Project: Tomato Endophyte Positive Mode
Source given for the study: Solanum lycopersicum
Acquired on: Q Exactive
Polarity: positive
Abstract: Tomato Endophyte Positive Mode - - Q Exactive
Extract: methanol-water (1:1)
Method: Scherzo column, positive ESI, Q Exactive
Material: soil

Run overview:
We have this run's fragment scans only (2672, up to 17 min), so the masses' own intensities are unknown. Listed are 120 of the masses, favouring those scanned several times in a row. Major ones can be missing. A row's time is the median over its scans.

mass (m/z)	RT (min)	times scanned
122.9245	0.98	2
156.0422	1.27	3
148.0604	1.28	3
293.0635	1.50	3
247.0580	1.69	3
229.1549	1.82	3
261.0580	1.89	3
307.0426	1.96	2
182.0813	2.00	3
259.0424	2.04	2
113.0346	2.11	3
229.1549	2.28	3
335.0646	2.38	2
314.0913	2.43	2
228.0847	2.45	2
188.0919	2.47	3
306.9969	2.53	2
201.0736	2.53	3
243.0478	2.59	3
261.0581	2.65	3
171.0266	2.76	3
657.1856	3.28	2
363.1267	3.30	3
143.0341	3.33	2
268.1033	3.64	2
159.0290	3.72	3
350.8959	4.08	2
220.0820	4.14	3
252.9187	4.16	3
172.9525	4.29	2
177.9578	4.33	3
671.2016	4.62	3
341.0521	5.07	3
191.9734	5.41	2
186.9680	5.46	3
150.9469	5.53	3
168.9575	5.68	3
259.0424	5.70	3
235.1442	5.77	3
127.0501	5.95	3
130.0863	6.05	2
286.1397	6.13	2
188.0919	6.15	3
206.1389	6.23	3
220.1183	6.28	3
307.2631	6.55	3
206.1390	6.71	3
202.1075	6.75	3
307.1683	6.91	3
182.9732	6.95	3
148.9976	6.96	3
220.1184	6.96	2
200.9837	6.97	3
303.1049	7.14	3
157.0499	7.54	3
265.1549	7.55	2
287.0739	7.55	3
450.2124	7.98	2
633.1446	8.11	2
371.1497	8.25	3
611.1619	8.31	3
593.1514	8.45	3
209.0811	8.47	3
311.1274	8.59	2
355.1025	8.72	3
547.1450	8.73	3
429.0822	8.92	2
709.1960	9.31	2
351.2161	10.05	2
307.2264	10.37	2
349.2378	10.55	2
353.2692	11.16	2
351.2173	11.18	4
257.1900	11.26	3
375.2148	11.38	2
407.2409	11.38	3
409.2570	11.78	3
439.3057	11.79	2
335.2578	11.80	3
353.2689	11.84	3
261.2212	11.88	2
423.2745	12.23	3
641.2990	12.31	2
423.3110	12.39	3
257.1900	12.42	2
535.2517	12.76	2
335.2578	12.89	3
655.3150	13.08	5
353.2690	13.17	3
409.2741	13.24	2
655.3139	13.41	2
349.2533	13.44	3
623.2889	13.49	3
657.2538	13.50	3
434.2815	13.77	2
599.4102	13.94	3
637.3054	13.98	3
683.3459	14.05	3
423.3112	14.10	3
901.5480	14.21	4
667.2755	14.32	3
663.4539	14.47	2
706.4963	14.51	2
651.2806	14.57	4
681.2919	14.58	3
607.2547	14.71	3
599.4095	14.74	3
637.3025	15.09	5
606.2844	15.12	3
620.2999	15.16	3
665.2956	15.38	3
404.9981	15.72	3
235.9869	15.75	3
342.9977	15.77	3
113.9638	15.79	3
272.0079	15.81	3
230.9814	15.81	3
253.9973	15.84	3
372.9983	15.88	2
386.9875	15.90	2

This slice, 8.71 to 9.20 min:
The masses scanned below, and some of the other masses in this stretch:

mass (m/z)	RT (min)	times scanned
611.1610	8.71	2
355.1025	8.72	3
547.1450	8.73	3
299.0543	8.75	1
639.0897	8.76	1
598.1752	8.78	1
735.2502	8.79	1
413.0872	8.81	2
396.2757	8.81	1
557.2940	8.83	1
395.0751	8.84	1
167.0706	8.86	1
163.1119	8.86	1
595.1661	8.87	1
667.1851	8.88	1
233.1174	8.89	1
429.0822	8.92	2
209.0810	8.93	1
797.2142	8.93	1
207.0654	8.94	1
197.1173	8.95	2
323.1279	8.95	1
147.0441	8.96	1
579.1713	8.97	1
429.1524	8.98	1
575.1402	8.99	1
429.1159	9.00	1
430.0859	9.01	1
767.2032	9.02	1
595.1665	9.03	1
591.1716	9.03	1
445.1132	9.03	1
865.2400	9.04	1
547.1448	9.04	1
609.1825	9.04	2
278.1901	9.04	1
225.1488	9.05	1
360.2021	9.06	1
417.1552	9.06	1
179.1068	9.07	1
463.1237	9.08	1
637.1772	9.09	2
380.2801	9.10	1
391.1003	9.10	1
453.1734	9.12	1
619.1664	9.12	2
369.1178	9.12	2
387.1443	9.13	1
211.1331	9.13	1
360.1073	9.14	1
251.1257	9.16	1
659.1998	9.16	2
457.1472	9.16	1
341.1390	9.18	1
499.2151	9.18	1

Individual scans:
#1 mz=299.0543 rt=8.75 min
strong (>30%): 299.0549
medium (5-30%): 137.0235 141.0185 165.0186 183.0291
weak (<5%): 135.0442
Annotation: Best ion formula, uncertain: C16H11O6+. Confidence 0.67.
Annotated peaks:
- 135.0442 C8H7O2+ loss of C8H4O4
- 137.0235 C7H5O3+ loss of C9H6O3
- 141.0185 C6H5O4+ loss of C10H6O2
- 165.0186 C8H5O4+ loss of C8H6O2
- 183.0291 C8H7O5+ loss of C8H4O
- 299.0549 C16H11O6+ precursor

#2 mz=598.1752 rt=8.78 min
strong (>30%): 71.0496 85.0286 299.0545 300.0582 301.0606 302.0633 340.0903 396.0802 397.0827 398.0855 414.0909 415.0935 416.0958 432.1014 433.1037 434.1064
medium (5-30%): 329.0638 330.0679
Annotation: Small ions: 85.0286 C4H5O2+, 71.0496 C4H7O+.

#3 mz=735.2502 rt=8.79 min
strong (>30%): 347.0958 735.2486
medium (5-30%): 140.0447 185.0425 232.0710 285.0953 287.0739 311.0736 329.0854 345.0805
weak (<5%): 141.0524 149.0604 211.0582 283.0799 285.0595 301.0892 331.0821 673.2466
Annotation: Candidate ion formulas, none certain: C33H44NaO17+ 0.17.

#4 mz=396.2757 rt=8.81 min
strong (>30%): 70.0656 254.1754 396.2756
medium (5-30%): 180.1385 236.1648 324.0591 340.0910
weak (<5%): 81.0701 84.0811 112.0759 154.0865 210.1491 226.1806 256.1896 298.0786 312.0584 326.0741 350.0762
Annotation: Best ion formula, uncertain: C22H38NO5+. Confidence 0.51.
Annotated peaks:
- 70.0656 C4H8N+
- 154.0865 C8H12NO2+
- 180.1385 C11H18NO+
- 236.1648 C14H22NO2+ loss of C8H16O3
- 254.1754 C14H24NO3+ loss of C8H14O2
- 396.2756 C22H38NO5+ precursor

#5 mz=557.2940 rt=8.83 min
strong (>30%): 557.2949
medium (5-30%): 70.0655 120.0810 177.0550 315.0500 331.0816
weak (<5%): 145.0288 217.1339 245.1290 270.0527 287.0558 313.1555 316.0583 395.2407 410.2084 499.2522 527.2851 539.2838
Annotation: Small ions: 120.0810 C8H10N+, 70.0655 C4H8N+. Commonly read as 120.0810 (phenylalanine immonium), 70.0655 (proline immonium), though other structures fit.

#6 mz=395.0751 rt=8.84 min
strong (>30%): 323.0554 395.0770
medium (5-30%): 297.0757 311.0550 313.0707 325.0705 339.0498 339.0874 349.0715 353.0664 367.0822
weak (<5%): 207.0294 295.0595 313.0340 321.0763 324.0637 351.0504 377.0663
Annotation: Best ion formula, uncertain: C21H15O8+. Confidence 0.79.
Annotated peaks:
- 207.0294 C10H7O5+ loss of C11H8O3
- 295.0595 C17H11O5+ loss of C4H4O3
- 297.0757 C17H13O5+ loss of C4H2O3
- 311.0550 C17H11O6+ loss of C4H4O2
- 313.0340 C16H9O7+ loss of C5H6O
- 313.0707 C17H13O6+ loss of C4H2O2
- 321.0763 C19H13O5+ loss of C2H2O3
- 323.0554 C18H11O6+ loss of C3H4O2
- 324.0637 C18H12O6+•
- 325.0705 C18H13O6+ loss of C3H2O2
- 339.0498 C18H11O7+ loss of C3H4O
- 339.0874 C19H15O6+ loss of C2O2
- 349.0715 C20H13O6+ loss of CH2O2
- 351.0504 C19H11O7+ loss of C2H4O
- 353.0664 C19H13O7+ loss of C2H2O
- 367.0822 C20H15O7+ loss of CO
- 377.0663 C21H13O7+ loss of H2O
- 395.0770 C21H15O8+ precursor

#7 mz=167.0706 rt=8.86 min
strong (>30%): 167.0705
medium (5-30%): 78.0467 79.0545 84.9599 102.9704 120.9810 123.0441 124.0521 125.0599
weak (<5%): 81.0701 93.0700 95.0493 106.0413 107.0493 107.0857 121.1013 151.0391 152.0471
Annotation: Composition C9H11O3+; not identified further. Confidence 0.99.
Annotated peaks:
- 78.0467 C6H6+•
- 79.0545 C6H7+ loss of C3H4O3
- 81.0701 C6H9+ loss of C3H2O3
- 93.0700 C7H9+ loss of C2H2O3
- 95.0493 C6H7O+ loss of C3H4O2
- 106.0413 C7H6O+•
- 107.0493 C7H7O+ loss of C2H4O2
- 123.0441 C7H7O2+ loss of C2H4O
- 124.0521 C7H8O2+•
- 125.0599 C7H9O2+ loss of C2H2O
- 151.0391 C8H7O3+ loss of CH4
- 152.0471 C8H8O3+•
- 167.0705 C9H11O3+ precursor
Chance of each structure:
- COc1cc(CO)cc(OC)c1O as [M+H-H2O]+ (6%)
- 2,4-Dimethoxybenzaldehyde, COc1ccc(C=O)c(OC)c1 as [M+H]+ (4%)
- none of these (90%)

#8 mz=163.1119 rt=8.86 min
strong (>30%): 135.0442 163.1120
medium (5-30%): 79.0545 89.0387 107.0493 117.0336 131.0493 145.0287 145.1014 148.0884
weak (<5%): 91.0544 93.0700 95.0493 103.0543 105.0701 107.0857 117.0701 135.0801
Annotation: Composition C11H15O+; not identified further.

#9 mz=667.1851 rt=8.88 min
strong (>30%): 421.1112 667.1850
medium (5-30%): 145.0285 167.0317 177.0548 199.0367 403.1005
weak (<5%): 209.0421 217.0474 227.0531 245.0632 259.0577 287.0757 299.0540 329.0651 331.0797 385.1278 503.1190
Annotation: Tentatively COc1cc(C=CC(=O)OC2C(O)C(CO)OC2(COC(C)=O)OC2OC(COC(C)=O)C(O)C(O)C2OC(C)=O)ccc1O or a related isomer (C28H36O17, [M+Na]+). Confidence 0.52.
Annotated peaks:
- 145.0285 C9H5O2+
- 167.0317 C6H8NaO4+
- 177.0548 C10H9O3+
- 199.0367 C10H8NaO3+
- 209.0421 C8H10NaO5+
- 217.0474 C10H10NaO4+
- 227.0531 C8H12NaO6+
- 245.0632 C8H14NaO7+
- 287.0757 C12H15O8+
- 331.0797 C15H16NaO7+
- 403.1005 C18H20NaO9+
- 421.1112 C18H22NaO10+
- 667.1850 C28H36NaO17+ precursor

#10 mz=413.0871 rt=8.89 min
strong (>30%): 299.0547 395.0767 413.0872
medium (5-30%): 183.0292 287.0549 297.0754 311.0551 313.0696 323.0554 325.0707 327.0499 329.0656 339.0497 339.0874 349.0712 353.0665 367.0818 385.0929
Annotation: Composition C21H17O9+; not identified further. Confidence 0.99.
Annotated peaks:
- 183.0292 C8H7O5+
- 287.0549 C15H11O6+ loss of C6H6O3
- 297.0754 C17H13O5+ loss of C4H4O4
- 299.0547 C16H11O6+ loss of C5H6O3
- 311.0551 C17H11O6+ loss of C4H6O3
- 313.0696 C17H13O6+ loss of C4H4O3
- 323.0554 C18H11O6+ loss of C3H6O3
- 325.0707 C18H13O6+ loss of C3H4O3
- 327.0499 C17H11O7+ loss of C4H6O2
- 329.0656 C17H13O7+ loss of C4H4O2
- 339.0497 C18H11O7+ loss of C3H6O2
- 339.0874 C19H15O6+ loss of C2H2O3
- 349.0712 C20H13O6+ loss of CH2O2 + H2O
- 353.0665 C19H13O7+ loss of C2H4O2
- 367.0818 C20H15O7+ loss of CH2O2
- 385.0929 C20H17O8+ loss of CO
- 395.0767 C21H15O8+ loss of H2O
- 413.0872 C21H17O9+ precursor

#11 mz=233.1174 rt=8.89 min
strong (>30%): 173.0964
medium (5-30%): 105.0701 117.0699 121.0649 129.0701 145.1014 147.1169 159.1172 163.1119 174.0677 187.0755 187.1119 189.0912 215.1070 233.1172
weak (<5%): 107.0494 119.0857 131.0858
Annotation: Composition C14H17O3+; not identified further. Confidence 1.00.
Annotated peaks:
- 105.0701 C8H9+ loss of C6H8O3
- 107.0494 C7H7O+ loss of C7H10O2
- 117.0699 C9H9+ loss of C5H8O3
- 119.0857 C9H11+ loss of C5H6O3
- 121.0649 C8H9O+ loss of C6H8O2
- 129.0701 C10H9+ loss of C4H8O3
- 131.0858 C10H11+ loss of C4H6O3
- 145.1014 C11H13+ loss of C3H4O3
- 147.1169 C11H15+ loss of C3H2O3
- 159.1172 C12H15+ loss of C2H2O3
- 163.1119 C11H15O+ loss of C3H2O2
- 173.0964 C12H13O+ loss of C2H4O2
- 187.0755 C12H11O2+ loss of C2H6O
- 187.1119 C13H15O+ loss of CH2O2
- 189.0912 C12H13O2+ loss of C2H4O
- 215.1070 C14H15O2+ loss of H2O
- 233.1172 C14H17O3+ precursor

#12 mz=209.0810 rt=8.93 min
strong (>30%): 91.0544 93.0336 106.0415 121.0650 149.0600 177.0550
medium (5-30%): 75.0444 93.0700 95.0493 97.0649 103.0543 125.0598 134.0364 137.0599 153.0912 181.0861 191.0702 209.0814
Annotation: Composition C11H13O4+; not identified further. Confidence 1.00.
Annotated peaks:
- 75.0444 C3H7O2+ loss of C8H6O2
- 91.0544 C7H7+ loss of C4H6O4
- 93.0336 C6H5O+ loss of C5H8O3
- 93.0700 C7H9+ loss of C4H4O4
- 95.0493 C6H7O+ loss of C5H6O3
- 97.0649 C6H9O+ loss of C5H4O3
- 103.0543 C8H7+ loss of C3H6O4
- 106.0415 C7H6O+•
- 121.0650 C8H9O+ loss of C3H4O3
- 125.0598 C7H9O2+ loss of C4H4O2
- 134.0364 C8H6O2+•
- 137.0599 C8H9O2+ loss of C3H4O2
- 149.0600 C9H9O2+ loss of C2H4O2
- 153.0912 C9H13O2+ loss of C2O2
- 177.0550 C10H9O3+ loss of CH4O
- 181.0861 C10H13O3+ loss of CO
- 191.0702 C11H11O3+ loss of H2O
- 209.0814 C11H13O4+ precursor

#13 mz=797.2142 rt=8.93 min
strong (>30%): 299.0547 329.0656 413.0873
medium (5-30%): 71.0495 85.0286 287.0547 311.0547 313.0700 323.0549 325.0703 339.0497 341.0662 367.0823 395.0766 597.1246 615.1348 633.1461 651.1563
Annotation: C35H41O21+; most likely C35H40O21 as [M+H]+. No structure assigned. Confidence 0.96.
Annotated peaks:
- 71.0495 C4H7O+
- 85.0286 C4H5O2+
- 287.0547 C15H11O6+
- 299.0547 C16H11O6+
- 311.0547 C17H11O6+
- 313.0700 C17H13O6+
- 323.0549 C18H11O6+
- 325.0703 C18H13O6+
- 329.0656 C17H13O7+
- 339.0497 C18H11O7+
- 341.0662 C18H13O7+
- 367.0823 C20H15O7+
- 395.0766 C21H15O8+
- 413.0873 C21H17O9+
- 615.1348 C29H27O15+ loss of C6H14O6
- 633.1461 C29H29O16+ loss of C6H12O5
- 651.1563 C29H31O17+ loss of C6H10O4

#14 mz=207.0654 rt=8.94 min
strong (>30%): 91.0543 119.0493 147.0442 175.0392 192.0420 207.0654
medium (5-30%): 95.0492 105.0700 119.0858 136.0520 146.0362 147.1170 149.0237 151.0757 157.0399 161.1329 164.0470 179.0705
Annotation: Composition C11H11O4+; not identified further. Confidence 1.00. Class: Cinnamic acids and derivatives.
Annotated peaks:
- 91.0543 C7H7+ loss of C4H4O4
- 95.0492 C6H7O+ loss of C5H4O3
- 105.0700 C8H9+ loss of C3H2O4
- 119.0493 C8H7O+ loss of C3H4O3
- 119.0858 C9H11+ loss of C2O4
- 147.0442 C9H7O2+ loss of C2H4O2
- 149.0237 C8H5O3+ loss of C3H6O
- 151.0757 C9H11O2+ loss of C2O2
- 164.0470 C9H8O3+•
- 175.0392 C10H7O3+ loss of CH4O
- 179.0705 C10H11O3+ loss of CO
- 192.0420 C10H8O4+•
- 207.0654 C11H11O4+ precursor

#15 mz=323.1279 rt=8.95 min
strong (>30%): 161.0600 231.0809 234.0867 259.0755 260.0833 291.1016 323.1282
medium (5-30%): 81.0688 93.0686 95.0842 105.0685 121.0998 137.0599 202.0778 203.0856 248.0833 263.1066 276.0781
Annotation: Composition C20H19O4+; not identified further. Confidence 1.00.
Annotated peaks:
- 137.0599 C8H9O2+ loss of C12H10O2
- 161.0600 C10H9O2+ loss of C10H10O2
- 203.0856 C16H11+ loss of C4H8O4
- 231.0809 C17H11O+ loss of C3H8O3
- 248.0833 C17H12O2+•
- 259.0755 C18H11O2+
- 260.0833 C18H12O2+•
- 263.1066 C18H15O2+ loss of C2H4O2
- 276.0781 C18H12O3+•
- 291.1016 C19H15O3+ loss of CH4O
- 323.1282 C20H19O4+ precursor

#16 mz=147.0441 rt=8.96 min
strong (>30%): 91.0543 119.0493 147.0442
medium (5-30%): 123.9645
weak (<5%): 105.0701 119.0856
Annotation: Composition C9H7O2+; not identified further. May be an in-source fragment. Confidence 1.00.
Annotated peaks:
- 91.0543 C7H7+ loss of C2O2
- 119.0493 C8H7O+ loss of CO
- 147.0442 C9H7O2+ precursor

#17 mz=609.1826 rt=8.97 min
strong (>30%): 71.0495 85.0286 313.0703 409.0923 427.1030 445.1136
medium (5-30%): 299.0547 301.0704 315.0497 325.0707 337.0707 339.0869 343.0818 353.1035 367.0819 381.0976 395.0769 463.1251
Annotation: Tentatively COc1cc2oc(-c3ccc(O)c(O)c3)cc(=O)c2c(O)c1C1OC(CO)C(O)C(O)C1OC1OC(C)C(O)C(O)C1O or a related isomer (C28H32O15, [M+H]+). Confidence 0.51. Class: Flavonoids.
Annotated peaks:
- 71.0495 C4H7O+
- 85.0286 C4H5O2+
- 299.0547 C16H11O6+
- 301.0704 C16H13O6+
- 313.0703 C17H13O6+
- 315.0497 C16H11O7+
- 325.0707 C18H13O6+
- 337.0707 C19H13O6+
- 339.0869 C19H15O6+
- 343.0818 C18H15O7+
- 353.1035 C20H17O6+
- 367.0819 C20H15O7+
- 381.0976 C21H17O7+
- 427.1030 C22H19O9+ loss of C6H14O6
- 445.1136 C22H21O10+ loss of C6H12O5
- 463.1251 C22H23O11+ loss of C6H10O4

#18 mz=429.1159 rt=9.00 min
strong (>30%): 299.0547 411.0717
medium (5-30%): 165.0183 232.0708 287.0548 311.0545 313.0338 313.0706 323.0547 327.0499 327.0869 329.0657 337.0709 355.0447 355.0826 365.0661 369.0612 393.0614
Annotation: Best ion formula, uncertain: C22H21O9+. May be an in-source fragment. Confidence 0.75.
Annotated peaks:
- 165.0183 C8H5O4+
- 287.0548 C15H11O6+ loss of C7H10O3
- 299.0547 C16H11O6+ loss of C6H10O3
- 311.0545 C17H11O6+ loss of C5H10O3
- 313.0338 C16H9O7+ loss of C6H12O2
- 313.0706 C17H13O6+ loss of C5H8O3
- 323.0547 C18H11O6+ loss of C4H10O3
- 327.0499 C17H11O7+ loss of C5H10O2
- 327.0869 C18H15O6+ loss of C4H6O3
- 329.0657 C17H13O7+ loss of C5H8O2
- 337.0709 C19H13O6+ loss of C3H8O3
- 355.0447 C18H11O8+ loss of C4H10O
- 355.0826 C19H15O7+ loss of C3H6O2
- 365.0661 C20H13O7+
- 369.0612 C19H13O8+ loss of C3H8O

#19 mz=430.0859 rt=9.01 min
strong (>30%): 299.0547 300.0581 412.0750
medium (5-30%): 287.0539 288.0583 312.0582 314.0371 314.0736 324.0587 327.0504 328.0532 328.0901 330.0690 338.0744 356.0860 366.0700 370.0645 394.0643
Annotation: Best ion formula, uncertain: C21H17O10+. What was isolated is the M+1 isotope of that ion.

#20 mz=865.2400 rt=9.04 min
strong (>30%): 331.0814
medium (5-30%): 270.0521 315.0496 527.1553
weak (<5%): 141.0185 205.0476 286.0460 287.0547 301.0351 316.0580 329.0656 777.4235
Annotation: Best ion formula, uncertain: C39H45O22+. Confidence 0.64.
Annotated peaks:
- 315.0496 C16H11O7+
- 331.0814 C17H15O7+
- 527.1553 C27H27O11+

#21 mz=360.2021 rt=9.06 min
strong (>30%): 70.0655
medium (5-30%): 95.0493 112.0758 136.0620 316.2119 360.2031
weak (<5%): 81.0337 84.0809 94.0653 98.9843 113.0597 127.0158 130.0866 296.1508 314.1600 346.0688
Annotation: Precursor loses CO2 to 316.2119. Candidate ion formulas, none certain: C17H30NO7+ 0.78. If C17H30NO7+: fragments: 316.2119 C16H30NO5+, 95.0493 C6H7O+.

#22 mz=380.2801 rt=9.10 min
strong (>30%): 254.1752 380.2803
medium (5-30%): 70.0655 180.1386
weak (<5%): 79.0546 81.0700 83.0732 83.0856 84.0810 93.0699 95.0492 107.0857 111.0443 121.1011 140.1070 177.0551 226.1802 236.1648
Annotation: Composition C22H38NO4+; not identified further. This scan alone may not settle the call. Confidence 0.92.
Annotated peaks:
- 70.0655 C4H8N+
- 180.1386 C11H18NO+
- 236.1648 C14H22NO2+ loss of C8H16O2
- 254.1752 C14H24NO3+ loss of C8H14O
- 380.2803 C22H38NO4+ precursor

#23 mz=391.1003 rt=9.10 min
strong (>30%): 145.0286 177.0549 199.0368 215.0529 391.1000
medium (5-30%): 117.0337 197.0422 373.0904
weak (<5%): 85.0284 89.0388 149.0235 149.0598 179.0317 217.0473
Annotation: Likely 3-O-Feruloylquinic acid, COc1cc(C=CC(=O)OC2CC(O)(C(=O)O)CC(O)C2O)ccc1O (C17H20O9, [M+Na]+). Confidence 0.71.
Annotated peaks:
- 117.0337 C8H5O+
- 145.0286 C9H5O2+
- 149.0235 C8H5O3+
- 149.0598 C9H9O2+
- 177.0549 C10H9O3+ feruloyl acylium
- 197.0422 C7H10NaO5+ loss of C10H10O4
- 199.0368 C10H8NaO3+ loss of C7H12O6
- 215.0529 C7H12NaO6+ loss of C10H8O3
- 373.0904 C17H18NaO8+ loss of H2O
- 391.1000 C17H20NaO9+ precursor
Chance of each structure for C17H20O9 [M+Na]+:
- 3-O-Feruloylquinic acid, COc1cc(C=CC(=O)OC2CC(O)(C(=O)O)CC(O)C2O)ccc1O (71%)
- 4-Feruloylquinic acid, COc1cc(C=CC(=O)OC2C(O)CC(O)(C(=O)O)CC2O)ccc1O (9%)
- none of these (20%)

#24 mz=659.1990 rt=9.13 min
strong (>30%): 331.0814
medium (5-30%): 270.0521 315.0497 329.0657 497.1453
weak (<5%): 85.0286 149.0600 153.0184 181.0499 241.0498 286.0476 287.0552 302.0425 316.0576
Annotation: Precursor loses C6H10O5 to 497.1453. Candidate ion formulas, none certain: C32H35O15+ 0.56. Top candidate: [M+H]+ of C32H34O15. If C32H35O15+: fragment formulas: 497.1453 C26H25O10+, 331.0814 C17H15O7+, 329.0657 C17H13O7+, 315.0497 C16H11O7+.

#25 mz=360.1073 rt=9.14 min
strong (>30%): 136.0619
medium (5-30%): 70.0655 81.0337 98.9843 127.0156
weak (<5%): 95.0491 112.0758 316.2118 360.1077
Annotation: Tentatively CCOP(=O)(O)OCC1OC(n2cnc3c(N)ncnc32)CC1O or a related isomer (C12H18N5O6P, [M+H]+). Confidence 0.51.
Annotated peaks:
- 70.0655 C4H8N+
- 81.0337 C5H5O+
- 98.9843 H4O4P+
- 127.0156 C2H8O4P+
- 136.0619 C5H6N5+
- 360.1077 C12H19N5O6P+ precursor
Chance of each structure for C12H18N5O6P [M+H]+:
- CCOP(=O)(O)OCC1OC(n2cnc3c(N)ncnc32)CC1O (23%)
- CCOP(=O)(O)OC1CC(n2cnc3c(N)ncnc32)OC1CO (15%)
- none of these (62%)

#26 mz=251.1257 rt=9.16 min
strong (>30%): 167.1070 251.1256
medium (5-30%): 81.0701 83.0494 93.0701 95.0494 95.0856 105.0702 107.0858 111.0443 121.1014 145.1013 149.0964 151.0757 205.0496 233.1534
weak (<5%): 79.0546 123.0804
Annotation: C12H20NaO4+; most likely C12H20O4 as [M+Na]+. No structure assigned. Confidence 0.70.
Annotated peaks:
- 79.0546 C6H7+ loss of C6H13NaO4
- 81.0701 C6H9+ loss of C6H11NaO4
- 83.0494 C5H7O+ loss of C7H13NaO3
- 93.0701 C7H9+ loss of C5H11NaO4
- 95.0494 C6H7O+ loss of C6H13NaO3
- 95.0856 C7H11+ loss of C5H9NaO4
- 105.0702 C8H9+
- 107.0858 C8H11+ loss of C4H9NaO4
- 111.0443 C6H7O2+ loss of C6H13NaO2
- 121.1014 C9H13+ loss of C3H7NaO4
- 123.0804 C8H11O+ loss of C4H9NaO3
- 145.1013 C11H13+
- 149.0964 C10H13O+
- 151.0757 C9H11O2+
- 167.1070 C10H15O2+ loss of C2H5NaO2
- 251.1256 C12H20NaO4+ precursor

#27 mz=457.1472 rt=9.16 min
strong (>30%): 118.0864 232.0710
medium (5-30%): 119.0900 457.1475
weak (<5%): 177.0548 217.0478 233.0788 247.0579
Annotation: Composition C22H26NaO9+; not identified further. This scan alone may not settle the call. Much of the strong signal is not assigned to this ion.

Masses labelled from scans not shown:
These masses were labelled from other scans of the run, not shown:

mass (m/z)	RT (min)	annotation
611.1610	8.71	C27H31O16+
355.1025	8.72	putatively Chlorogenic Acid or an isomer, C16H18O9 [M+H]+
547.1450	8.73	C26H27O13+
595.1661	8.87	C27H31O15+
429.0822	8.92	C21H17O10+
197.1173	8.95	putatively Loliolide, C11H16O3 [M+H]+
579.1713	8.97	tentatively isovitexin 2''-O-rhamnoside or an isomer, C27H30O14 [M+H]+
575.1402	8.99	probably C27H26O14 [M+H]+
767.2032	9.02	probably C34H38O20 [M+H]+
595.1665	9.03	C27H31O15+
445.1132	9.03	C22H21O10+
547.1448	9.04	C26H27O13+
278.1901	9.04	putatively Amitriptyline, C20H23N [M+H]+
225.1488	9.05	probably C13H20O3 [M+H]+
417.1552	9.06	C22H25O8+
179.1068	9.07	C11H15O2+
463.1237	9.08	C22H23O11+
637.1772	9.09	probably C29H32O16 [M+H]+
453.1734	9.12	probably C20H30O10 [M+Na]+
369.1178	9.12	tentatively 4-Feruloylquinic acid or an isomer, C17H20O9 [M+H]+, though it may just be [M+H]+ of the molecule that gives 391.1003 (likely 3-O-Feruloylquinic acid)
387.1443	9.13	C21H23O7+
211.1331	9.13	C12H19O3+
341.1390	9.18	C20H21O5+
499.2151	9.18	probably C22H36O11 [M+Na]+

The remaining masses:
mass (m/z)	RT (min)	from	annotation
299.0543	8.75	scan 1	tentatively C16H11O6+
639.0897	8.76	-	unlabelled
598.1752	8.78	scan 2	unlabelled
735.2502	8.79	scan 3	unlabelled
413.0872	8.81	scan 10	C21H17O9+
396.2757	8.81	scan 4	tentatively C22H38NO5+
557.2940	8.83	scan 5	unlabelled
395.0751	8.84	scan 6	tentatively C21H15O8+
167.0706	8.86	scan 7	C9H11O3+
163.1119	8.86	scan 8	probably C11H15O+
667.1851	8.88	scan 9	tentatively COc1cc(C=CC(=O)OC2C(O)C(CO)OC2(COC(C)=O)OC2OC(COC(C)=O)C(O)C(O)C2OC(C)=O)ccc1O or an isomer, C28H36O17 [M+Na]+
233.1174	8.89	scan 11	C14H17O3+
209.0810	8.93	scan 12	C11H13O4+
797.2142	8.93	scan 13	probably C35H40O21 [M+H]+
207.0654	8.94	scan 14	C11H11O4+
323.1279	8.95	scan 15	C20H19O4+
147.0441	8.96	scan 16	C9H7O2+
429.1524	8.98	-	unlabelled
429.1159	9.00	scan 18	tentatively C22H21O9+
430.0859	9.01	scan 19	perhaps an isotope peak of C21H17O10+
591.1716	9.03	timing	probably [M+H-H2O]+ of the molecule that gives 609.1825 (C28H32O15)
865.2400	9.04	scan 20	tentatively C39H45O22+
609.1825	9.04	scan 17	tentatively COc1cc2oc(-c3ccc(O)c(O)c3)cc(=O)c2c(O)c1C1OC(CO)C(O)C(O)C1OC1OC(C)C(O)C(O)C1O or an isomer, C28H32O15 [M+H]+
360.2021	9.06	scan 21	unlabelled
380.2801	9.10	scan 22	probably C22H38NO4+
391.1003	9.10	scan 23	likely 3-O-Feruloylquinic acid, C17H20O9 [M+Na]+
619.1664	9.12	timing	probably [M+H-H2O]+ of the molecule that gives 637.1772 (C29H32O16)
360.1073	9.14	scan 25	tentatively CCOP(=O)(O)OCC1OC(n2cnc3c(N)ncnc32)CC1O or an isomer, C12H18N5O6P [M+H]+
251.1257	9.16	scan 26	probably C12H20O4 [M+Na]+
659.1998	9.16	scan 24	unlabelled
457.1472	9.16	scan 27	probably C22H26NaO9+ (the spectrum may be mixed)

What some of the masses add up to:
- At 9.04 min, 2 masses probably come from one molecule, tentatively COc1cc2oc(-c3ccc(O)c(O)c3)cc(=O)c2c(O)c1C1OC(CO)C(O)C(O)C1OC1OC(C)C(O)C(O)C1O or an isomer (C28H32O15): 609.1825 [M+H]+ and 591.1716 [M+H-H2O]+.
- At 9.09 min, 2 masses probably come from one molecule, C29H32O16: 637.1772 [M+H]+ and 619.1664 [M+H-H2O]+.